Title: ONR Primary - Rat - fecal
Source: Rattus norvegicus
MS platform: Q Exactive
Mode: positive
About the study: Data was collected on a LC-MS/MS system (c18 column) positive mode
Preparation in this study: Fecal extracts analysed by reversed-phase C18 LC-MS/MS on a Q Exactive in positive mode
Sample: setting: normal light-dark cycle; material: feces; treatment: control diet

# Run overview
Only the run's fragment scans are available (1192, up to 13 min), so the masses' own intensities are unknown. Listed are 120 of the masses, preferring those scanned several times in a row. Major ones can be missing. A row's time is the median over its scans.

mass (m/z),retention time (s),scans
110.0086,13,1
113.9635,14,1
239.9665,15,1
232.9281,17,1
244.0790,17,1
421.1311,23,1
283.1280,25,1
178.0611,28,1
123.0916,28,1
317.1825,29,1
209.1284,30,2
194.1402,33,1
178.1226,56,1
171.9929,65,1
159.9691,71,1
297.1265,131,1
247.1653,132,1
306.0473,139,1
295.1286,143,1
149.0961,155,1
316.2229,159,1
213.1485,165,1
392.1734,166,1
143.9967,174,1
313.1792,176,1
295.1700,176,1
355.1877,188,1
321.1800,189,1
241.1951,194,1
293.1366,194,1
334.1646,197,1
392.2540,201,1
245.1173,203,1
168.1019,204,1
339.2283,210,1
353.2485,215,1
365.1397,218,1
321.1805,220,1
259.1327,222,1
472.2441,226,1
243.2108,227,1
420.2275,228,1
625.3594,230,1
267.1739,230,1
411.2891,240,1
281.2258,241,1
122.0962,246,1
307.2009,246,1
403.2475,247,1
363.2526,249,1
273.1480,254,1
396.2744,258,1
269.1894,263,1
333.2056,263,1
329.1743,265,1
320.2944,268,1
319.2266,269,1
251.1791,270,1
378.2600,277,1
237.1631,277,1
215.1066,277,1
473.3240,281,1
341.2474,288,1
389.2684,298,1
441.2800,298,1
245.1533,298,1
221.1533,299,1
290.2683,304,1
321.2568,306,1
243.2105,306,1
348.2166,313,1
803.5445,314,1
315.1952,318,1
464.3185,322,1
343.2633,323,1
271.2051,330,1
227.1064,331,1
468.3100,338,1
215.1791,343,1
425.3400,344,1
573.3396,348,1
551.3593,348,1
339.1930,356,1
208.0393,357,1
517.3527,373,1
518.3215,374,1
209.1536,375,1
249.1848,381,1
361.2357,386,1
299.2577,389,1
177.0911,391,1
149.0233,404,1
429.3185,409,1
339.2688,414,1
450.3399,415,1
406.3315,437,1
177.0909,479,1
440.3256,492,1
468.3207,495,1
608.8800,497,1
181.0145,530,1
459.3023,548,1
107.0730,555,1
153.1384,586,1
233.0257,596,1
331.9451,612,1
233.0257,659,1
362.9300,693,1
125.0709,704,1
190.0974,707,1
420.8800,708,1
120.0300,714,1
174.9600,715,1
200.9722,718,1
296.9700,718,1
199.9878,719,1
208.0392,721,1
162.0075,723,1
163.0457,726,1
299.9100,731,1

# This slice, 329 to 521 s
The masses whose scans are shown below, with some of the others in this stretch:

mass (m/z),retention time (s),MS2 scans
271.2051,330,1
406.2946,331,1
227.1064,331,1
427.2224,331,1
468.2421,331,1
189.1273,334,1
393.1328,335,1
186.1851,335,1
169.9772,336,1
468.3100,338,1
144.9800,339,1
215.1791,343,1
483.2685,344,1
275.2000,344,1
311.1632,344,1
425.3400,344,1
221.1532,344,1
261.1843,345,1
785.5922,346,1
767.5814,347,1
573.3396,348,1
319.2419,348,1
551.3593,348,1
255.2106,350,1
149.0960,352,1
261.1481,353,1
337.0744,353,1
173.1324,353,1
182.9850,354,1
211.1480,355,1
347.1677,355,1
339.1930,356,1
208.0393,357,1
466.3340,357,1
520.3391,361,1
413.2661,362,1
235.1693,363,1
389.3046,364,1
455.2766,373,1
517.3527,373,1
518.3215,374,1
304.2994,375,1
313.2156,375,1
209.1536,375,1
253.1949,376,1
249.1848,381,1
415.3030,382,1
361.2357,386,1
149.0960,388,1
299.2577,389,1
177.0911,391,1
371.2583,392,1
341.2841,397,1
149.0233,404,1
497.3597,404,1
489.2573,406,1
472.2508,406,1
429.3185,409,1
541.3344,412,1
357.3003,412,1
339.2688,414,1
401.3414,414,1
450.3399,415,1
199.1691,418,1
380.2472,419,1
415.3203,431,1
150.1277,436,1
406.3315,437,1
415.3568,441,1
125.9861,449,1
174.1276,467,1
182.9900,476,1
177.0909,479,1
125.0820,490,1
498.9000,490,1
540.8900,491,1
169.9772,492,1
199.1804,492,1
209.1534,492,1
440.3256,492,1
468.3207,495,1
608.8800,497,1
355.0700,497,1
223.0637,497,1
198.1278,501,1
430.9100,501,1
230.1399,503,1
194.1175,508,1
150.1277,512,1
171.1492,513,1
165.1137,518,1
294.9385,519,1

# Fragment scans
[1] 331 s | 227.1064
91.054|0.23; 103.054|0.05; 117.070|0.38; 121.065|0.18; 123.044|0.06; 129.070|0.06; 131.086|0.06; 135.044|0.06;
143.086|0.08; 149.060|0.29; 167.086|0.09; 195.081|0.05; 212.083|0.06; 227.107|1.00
Tentatively Pinosylvin methyl ether, COc1cc(O)cc(C=Cc2ccccc2)c1 (C15H14O2, [M+H]+).
Annotated peaks: 227.107: precursor; 212.083: C14H12O2+•; 195.081: C14H11O+; 167.086: C13H11+; 149.060: C9H9O2+; 143.086: C11H11+; 135.044: C8H7O2+; 131.086: C10H11+; 129.070: C10H9+; 123.044: C7H7O2+; 121.065: C8H9O+; 117.070: C9H9+; 103.054: C8H7+; 91.054: C7H7+
Structure candidates for C15H14O2 [M+H]+, most likely first: 0.65 Pinosylvin methyl ether, COc1cc(O)cc(C=Cc2ccccc2)c1; 0.04 C=C1C(OC)=CC(=O)C1C=Cc1ccccc1; 0.03 5-methoxy-2-[(E)-2-phenylethenyl]phenol, COc1ccc(C=Cc2ccccc2)c(O)c1; 0.28 none of these

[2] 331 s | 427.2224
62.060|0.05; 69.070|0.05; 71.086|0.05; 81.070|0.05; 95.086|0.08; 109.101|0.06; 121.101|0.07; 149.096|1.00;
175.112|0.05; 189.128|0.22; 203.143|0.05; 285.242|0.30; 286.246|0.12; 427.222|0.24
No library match. No formula scored well. Fragments with one fitting formula: 149.096 C10H13O+, 121.101 C9H13+, 109.101 C8H13+, 95.086 C7H11+, 81.070 C6H9+, 69.070 C5H9+, 62.060 C2H8NO+.

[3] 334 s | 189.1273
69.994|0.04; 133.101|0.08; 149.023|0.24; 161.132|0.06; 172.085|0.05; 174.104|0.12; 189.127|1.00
Best ion formula, uncertain: C13H17O+.

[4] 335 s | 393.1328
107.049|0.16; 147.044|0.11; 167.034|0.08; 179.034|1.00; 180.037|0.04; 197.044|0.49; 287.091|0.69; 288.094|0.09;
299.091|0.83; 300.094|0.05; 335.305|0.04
Ion C23H21O6+, likely [M+H]+ of C23H20O6; structure open.
Annotated peaks: 299.091: C17H15O5+; 287.091: C16H15O5+; 197.044: C9H9O5+; 179.034: C9H7O4+; 167.034: C8H7O4+; 147.044: C9H7O2+; 107.049: C7H7O+
Structure candidates for C23H20O6 [M+H]+, most likely first: 0.17 COc1cc(O)c(Cc2ccccc2O)c(O)c1C(=O)C=Cc1ccc(O)cc1; 0.14 methylphelligrin A, COc1cc2c(c(O)c1Cc1ccccc1O)C(=O)CC(c1ccc(O)cc1)O2; 0.11 Methylphelligrin B, COc1cc(O)c2c(c1Cc1ccccc1O)OC(c1ccc(O)cc1)CC2=O; 0.10 COc1cc(O)c(Cc2ccccc2O)c2c1C(=O)CC(c1ccc(O)cc1)O2 (in silico); 0.48 none of these

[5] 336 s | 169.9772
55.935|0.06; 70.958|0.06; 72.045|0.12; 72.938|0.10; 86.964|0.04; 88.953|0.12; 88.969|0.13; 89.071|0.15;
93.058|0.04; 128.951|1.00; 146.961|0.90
Reads as inorganic or metal-containing ion.

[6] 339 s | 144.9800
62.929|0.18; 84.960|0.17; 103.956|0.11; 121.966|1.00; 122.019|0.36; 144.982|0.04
Reads as inorganic or metal-containing ion.

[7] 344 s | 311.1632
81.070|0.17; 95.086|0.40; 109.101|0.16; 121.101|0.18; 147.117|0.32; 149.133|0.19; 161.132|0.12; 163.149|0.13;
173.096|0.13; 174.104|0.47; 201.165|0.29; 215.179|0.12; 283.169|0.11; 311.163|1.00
Best ion formula, uncertain: C20H23O3+. This scan alone may not settle the call.
Annotated peaks: 311.163: precursor; 283.169: C19H23O2+; 174.104: C12H14O+•; 173.096: C12H13O+; 163.149: C12H19+; 161.132: C12H17+; 149.133: C11H17+; 147.117: C11H15+; 121.101: C9H13+; 109.101: C8H13+; 95.086: C7H11+; 81.070: C6H9+

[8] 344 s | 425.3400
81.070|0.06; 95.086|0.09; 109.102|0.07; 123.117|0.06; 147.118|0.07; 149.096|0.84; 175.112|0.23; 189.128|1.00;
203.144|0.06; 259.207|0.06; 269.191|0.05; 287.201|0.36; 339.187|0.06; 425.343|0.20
Tentatively alpha-Tocotrienol, CC(C)=CCCC(C)=CCCC(C)=CCCC1(C)CCc2c(C)c(O)c(C)c(C)c2O1 (C29H44O2, [M+H]+).
Annotated peaks: 425.343: precursor; 287.201: C19H27O2+; 269.191: C19H25O+; 259.207: C18H27O+; 203.144: C14H19O+; 189.128: C13H17O+; 175.112: C12H15O+; 149.096: C10H13O+; 147.118: C11H15+; 123.117: C9H15+; 109.102: C8H13+; 95.086: C7H11+; 81.070: C6H9+
Structure candidates for C29H44O2 [M+H]+, most likely first: 0.63 alpha-Tocotrienol, CC(C)=CCCC(C)=CCCC(C)=CCCC1(C)CCc2c(C)c(O)c(C)c(C)c2O1; 0.37 none of these

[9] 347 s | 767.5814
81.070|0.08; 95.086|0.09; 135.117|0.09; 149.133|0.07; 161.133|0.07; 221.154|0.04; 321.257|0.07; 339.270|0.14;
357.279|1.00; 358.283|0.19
Tentatively CC(CCC(=O)OC1CCC2(C)C(CCC3C2CC(O)C2(C)C(C(C)CCC(=O)O)CCC32)C1)C1CCC2C3CCC4CC(O)CCC4(C)C3CC(O)C12C or a related isomer (C48H78O7, [M+H]+).
Annotated peaks: 357.279: C24H37O2+; 339.270: C24H35O+; 221.154: C14H21O2+; 161.133: C12H17+; 149.133: C11H17+; 135.117: C10H15+; 95.086: C7H11+; 81.070: C6H9+

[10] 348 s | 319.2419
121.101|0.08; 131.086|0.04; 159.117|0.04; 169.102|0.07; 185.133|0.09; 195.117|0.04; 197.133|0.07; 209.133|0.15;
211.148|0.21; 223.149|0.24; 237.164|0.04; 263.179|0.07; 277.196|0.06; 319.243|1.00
Best ion formula, uncertain: C24H31+.
Annotated peaks: 319.243: precursor; 277.196: C21H25+; 263.179: C20H23+; 237.164: C18H21+; 223.149: C17H19+; 211.148: C16H19+; 209.133: C16H17+; 197.133: C15H17+; 195.117: C15H15+; 185.133: C14H17+; 169.102: C13H13+; 159.117: C12H15+; 131.086: C10H11+; 121.101: C9H13+

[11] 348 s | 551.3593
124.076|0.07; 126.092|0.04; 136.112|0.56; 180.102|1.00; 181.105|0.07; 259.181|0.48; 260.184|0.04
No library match. Tentative formulas, best first: C32H47N4O4+, score 0.15. Fragments with one fitting formula: 136.112 C9H14N+, 124.076 C7H10NO+.

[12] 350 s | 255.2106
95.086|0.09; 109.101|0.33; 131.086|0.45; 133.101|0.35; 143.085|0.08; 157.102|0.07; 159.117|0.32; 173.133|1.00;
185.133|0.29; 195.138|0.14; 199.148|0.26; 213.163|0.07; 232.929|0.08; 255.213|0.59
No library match. Tentative formulas, best first: C19H27+, score 0.84. If C19H27+: peaks explained: 213.163 C16H21+, 199.148 C15H19+, 185.133 C14H17+, 173.133 C13H17+, 159.117 C12H15+, 143.085 C11H11+, 133.101 C10H13+, 131.086 C10H11+, 109.101 C8H13+, 95.086 C7H11+. Precursor loses C4H8 to 199.148.

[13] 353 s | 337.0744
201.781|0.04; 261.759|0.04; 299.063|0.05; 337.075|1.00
Reads as siloxane background ion. This scan alone may not settle the call.

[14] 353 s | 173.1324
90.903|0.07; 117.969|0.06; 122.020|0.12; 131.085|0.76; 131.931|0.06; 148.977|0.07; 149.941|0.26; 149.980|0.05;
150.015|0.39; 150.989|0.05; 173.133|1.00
Ion formula C13H17+; adduct and structure open. This scan alone may not settle the call.

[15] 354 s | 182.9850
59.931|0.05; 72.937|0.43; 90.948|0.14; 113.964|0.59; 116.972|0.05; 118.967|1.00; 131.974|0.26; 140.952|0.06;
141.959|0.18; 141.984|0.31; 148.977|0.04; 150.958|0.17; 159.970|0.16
Reads as inorganic or metal-containing ion.

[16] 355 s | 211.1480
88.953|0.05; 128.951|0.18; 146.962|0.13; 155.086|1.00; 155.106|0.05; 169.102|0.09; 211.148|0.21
Ion formula C16H19+; adduct and structure open. This scan alone may not settle the call.
Annotated peaks: 211.148: precursor; 169.102: C13H13+; 155.086: C12H11+

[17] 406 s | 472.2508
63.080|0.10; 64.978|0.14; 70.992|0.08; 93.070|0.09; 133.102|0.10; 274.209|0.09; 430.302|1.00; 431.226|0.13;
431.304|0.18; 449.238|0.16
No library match. No formula scored well. Fragments with one fitting formula: 133.102 C10H13+, 93.070 C7H9+.

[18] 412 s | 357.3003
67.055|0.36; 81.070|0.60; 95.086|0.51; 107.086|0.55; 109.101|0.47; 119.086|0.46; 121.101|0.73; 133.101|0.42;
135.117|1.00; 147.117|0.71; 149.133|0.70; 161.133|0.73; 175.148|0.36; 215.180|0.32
Ion C21H41O4+, likely [M+H]+ of C21H40O4; structure open.
Annotated peaks: 175.148: C13H19+; 161.133: C12H17+; 149.133: C11H17+; 147.117: C11H15+; 135.117: C10H15+; 133.101: C10H13+; 121.101: C9H13+; 119.086: C9H11+; 109.101: C8H13+; 107.086: C8H11+; 95.086: C7H11+; 81.070: C6H9+; 67.055: C5H7+

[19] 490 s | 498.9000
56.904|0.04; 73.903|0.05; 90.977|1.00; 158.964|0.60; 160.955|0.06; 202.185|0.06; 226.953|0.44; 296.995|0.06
Reads as salt cluster ion.

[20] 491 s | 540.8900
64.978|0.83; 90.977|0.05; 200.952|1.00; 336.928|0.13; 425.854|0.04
Reads as inorganic or metal-containing ion.

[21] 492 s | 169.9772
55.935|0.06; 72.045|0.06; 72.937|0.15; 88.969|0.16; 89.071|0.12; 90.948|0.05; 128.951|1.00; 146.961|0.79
Reads as inorganic or metal-containing ion.

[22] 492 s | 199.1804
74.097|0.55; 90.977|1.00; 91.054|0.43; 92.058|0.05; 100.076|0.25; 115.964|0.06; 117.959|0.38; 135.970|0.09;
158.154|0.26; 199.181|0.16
Best ion formula, uncertain: C11H23N2O+.
Annotated peaks: 199.181: precursor; 158.154: C9H20NO+; 100.076: C5H10NO+; 91.054: C7H7+; 74.097: C4H12N+
Structure candidates for C11H22N2O [M+H]+, most likely first: 0.49 3-cyclohexyl-1,1-diethylurea, CCN(CC)C(=O)NC1CCCCC1; 0.51 none of these

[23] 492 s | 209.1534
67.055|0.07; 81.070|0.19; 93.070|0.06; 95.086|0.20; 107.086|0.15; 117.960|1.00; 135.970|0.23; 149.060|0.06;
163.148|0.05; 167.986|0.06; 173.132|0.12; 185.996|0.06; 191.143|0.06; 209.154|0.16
Best ion formula, uncertain: C13H21O2+. Much of the strong signal is not assigned to this ion.

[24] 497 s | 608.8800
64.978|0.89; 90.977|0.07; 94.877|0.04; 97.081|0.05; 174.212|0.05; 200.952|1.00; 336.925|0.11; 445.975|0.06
Reads as inorganic or metal-containing ion.

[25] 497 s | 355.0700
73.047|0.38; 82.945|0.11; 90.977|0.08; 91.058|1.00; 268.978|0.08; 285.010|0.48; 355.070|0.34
Reads as siloxane background ion.

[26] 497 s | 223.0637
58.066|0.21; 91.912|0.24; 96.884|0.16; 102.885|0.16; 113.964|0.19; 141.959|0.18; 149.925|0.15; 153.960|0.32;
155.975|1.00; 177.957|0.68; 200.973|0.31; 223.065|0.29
Reads as inorganic or metal-containing ion.

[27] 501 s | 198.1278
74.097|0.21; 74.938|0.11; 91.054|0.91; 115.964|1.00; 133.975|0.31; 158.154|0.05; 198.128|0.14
Ion formula C14H16N+; adduct and structure open. Much of the strong signal is not assigned to this ion.

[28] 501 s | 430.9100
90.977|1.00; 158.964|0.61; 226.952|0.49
Reads as salt cluster ion.

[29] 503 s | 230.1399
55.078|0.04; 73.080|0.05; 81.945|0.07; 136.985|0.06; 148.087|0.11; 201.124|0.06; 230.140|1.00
Ion formula C12H16N5+; adduct and structure open. This scan alone may not settle the call.

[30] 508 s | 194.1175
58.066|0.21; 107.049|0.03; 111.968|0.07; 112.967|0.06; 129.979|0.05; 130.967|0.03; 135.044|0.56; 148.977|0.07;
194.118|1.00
Ion C11H16NO2+, likely [M]+ of C11H16NO2; structure open.
Annotated peaks: 194.118: precursor; 135.044: C8H7O2+; 107.049: C7H7O+; 58.066: C3H8N+
Structure candidates for C11H16NO2 [M]+, most likely first: 0.53 (4-carboxyphenyl)methyl-trimethylazanium, C[N+](C)(C)Cc1ccc(C(=O)O)cc1; 0.47 none of these

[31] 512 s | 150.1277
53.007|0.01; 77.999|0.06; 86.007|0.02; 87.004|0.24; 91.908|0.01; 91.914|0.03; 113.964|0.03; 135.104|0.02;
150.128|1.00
Best ion formula, uncertain: C10H16N+.

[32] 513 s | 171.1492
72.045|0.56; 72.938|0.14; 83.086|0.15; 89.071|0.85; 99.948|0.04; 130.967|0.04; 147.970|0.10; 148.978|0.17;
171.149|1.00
Tentatively 3-Cyclohexyl-1,1-dimethylurea, CN(C)C(=O)NC1CCCCC1 (C9H18N2O, [M+H]+).
Annotated peaks: 171.149: precursor; 89.071: C3H9N2O+; 83.086: C6H11+; 72.045: C3H6NO+
Structure candidates for C9H18N2O [M+H]+, most likely first: 0.59 3-Cyclohexyl-1,1-dimethylurea, CN(C)C(=O)NC1CCCCC1; 0.41 none of these

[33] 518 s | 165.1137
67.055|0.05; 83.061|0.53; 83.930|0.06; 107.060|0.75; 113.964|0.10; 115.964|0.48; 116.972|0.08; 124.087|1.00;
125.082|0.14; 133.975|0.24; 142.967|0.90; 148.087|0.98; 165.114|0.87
Best ion formula, uncertain: C8H13N4+.
Annotated peaks: 165.114: precursor; 148.087: C8H10N3+; 125.082: C5H9N4+; 124.087: C6H10N3+; 107.060: C6H7N2+; 83.061: C4H7N2+; 67.055: C5H7+

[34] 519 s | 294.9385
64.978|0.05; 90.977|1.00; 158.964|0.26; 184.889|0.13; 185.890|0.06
Reads as salt cluster ion.

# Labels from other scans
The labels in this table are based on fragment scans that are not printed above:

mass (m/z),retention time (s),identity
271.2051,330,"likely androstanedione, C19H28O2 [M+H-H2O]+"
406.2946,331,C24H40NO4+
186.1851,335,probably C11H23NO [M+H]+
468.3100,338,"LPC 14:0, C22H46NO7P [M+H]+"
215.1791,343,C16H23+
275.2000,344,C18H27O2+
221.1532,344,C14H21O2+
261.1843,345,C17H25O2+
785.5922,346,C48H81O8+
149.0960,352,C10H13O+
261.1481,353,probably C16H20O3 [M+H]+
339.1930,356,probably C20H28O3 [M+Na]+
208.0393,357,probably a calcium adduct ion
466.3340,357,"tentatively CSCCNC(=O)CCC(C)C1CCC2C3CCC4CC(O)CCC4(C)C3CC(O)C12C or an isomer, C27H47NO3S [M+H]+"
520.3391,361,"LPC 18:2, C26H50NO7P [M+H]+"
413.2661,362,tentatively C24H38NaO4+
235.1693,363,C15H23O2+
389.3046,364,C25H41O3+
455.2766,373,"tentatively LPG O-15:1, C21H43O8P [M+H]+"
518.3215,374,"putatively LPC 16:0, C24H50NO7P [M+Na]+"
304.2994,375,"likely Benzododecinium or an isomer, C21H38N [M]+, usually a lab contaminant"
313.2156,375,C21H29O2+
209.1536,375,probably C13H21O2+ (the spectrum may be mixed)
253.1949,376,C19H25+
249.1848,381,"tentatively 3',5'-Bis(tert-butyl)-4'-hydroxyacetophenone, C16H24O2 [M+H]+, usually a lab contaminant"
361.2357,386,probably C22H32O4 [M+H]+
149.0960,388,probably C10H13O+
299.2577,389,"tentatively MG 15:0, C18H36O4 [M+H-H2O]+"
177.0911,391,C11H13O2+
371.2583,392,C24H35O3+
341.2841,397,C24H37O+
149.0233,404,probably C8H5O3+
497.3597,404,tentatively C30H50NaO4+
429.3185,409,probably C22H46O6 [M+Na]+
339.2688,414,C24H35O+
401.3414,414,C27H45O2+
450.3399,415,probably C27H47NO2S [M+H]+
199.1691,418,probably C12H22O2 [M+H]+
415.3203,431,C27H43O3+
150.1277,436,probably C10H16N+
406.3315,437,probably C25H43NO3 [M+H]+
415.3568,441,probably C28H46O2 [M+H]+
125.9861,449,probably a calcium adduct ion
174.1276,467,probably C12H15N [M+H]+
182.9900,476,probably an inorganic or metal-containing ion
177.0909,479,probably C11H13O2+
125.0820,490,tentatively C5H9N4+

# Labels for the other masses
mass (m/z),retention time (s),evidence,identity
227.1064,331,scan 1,"tentatively Pinosylvin methyl ether, C15H14O2 [M+H]+"
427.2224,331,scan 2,unknown
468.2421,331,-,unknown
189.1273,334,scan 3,tentatively C13H17O+
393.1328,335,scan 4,probably C23H20O6 [M+H]+
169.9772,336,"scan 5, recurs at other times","probably an inorganic or metal-containing ion (perhaps background, or a peak's tail)"
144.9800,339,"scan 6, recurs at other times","probably an inorganic or metal-containing ion (perhaps background, or a peak's tail)"
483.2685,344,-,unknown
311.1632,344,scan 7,tentatively C20H23O3+
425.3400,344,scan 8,"tentatively alpha-Tocotrienol, C29H44O2 [M+H]+"
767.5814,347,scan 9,"tentatively CC(CCC(=O)OC1CCC2(C)C(CCC3C2CC(O)C2(C)C(C(C)CCC(=O)O)CCC32)C1)C1CCC2C3CCC4CC(O)CCC4(C)C3CC(O)C12C or an isomer, C48H78O7 [M+H]+"
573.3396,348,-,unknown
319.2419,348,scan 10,tentatively C24H31+
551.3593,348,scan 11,unknown
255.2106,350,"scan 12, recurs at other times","unknown (perhaps background, or a peak's tail)"
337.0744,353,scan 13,probably a siloxane background ion
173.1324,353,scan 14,probably C13H17+
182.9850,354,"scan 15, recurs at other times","probably an inorganic or metal-containing ion (perhaps background, or a peak's tail)"
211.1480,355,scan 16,probably C16H19+
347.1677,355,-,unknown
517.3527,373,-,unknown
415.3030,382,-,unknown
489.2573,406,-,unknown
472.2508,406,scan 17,unknown
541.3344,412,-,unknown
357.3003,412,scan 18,probably C21H40O4 [M+H]+
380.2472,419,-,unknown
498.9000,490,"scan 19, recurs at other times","probably a salt cluster ion (perhaps background, or a peak's tail)"
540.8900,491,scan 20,probably an inorganic or metal-containing ion
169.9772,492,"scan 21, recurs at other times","probably an inorganic or metal-containing ion (perhaps background, or a peak's tail)"
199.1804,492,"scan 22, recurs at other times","tentatively C11H23N2O+ (perhaps background, or a peak's tail)"
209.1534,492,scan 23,tentatively C13H21O2+ (the spectrum may be mixed)
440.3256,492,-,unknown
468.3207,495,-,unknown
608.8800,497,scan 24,probably an inorganic or metal-containing ion
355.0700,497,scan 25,probably a siloxane background ion
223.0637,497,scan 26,probably an inorganic or metal-containing ion
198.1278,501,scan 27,probably C14H16N+ (the spectrum may be mixed)
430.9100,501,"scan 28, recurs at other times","probably a salt cluster ion (perhaps background, or a peak's tail)"
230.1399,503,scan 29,probably C12H16N5+
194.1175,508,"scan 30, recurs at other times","probably C11H16NO2 [M]+ (perhaps background, or a peak's tail)"
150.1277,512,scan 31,tentatively C10H16N+
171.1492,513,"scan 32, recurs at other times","tentatively 3-Cyclohexyl-1,1-dimethylurea, C9H18N2O [M+H]+ (perhaps background, or a peak's tail)"
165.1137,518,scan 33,tentatively C8H13N4+
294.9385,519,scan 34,probably a salt cluster ion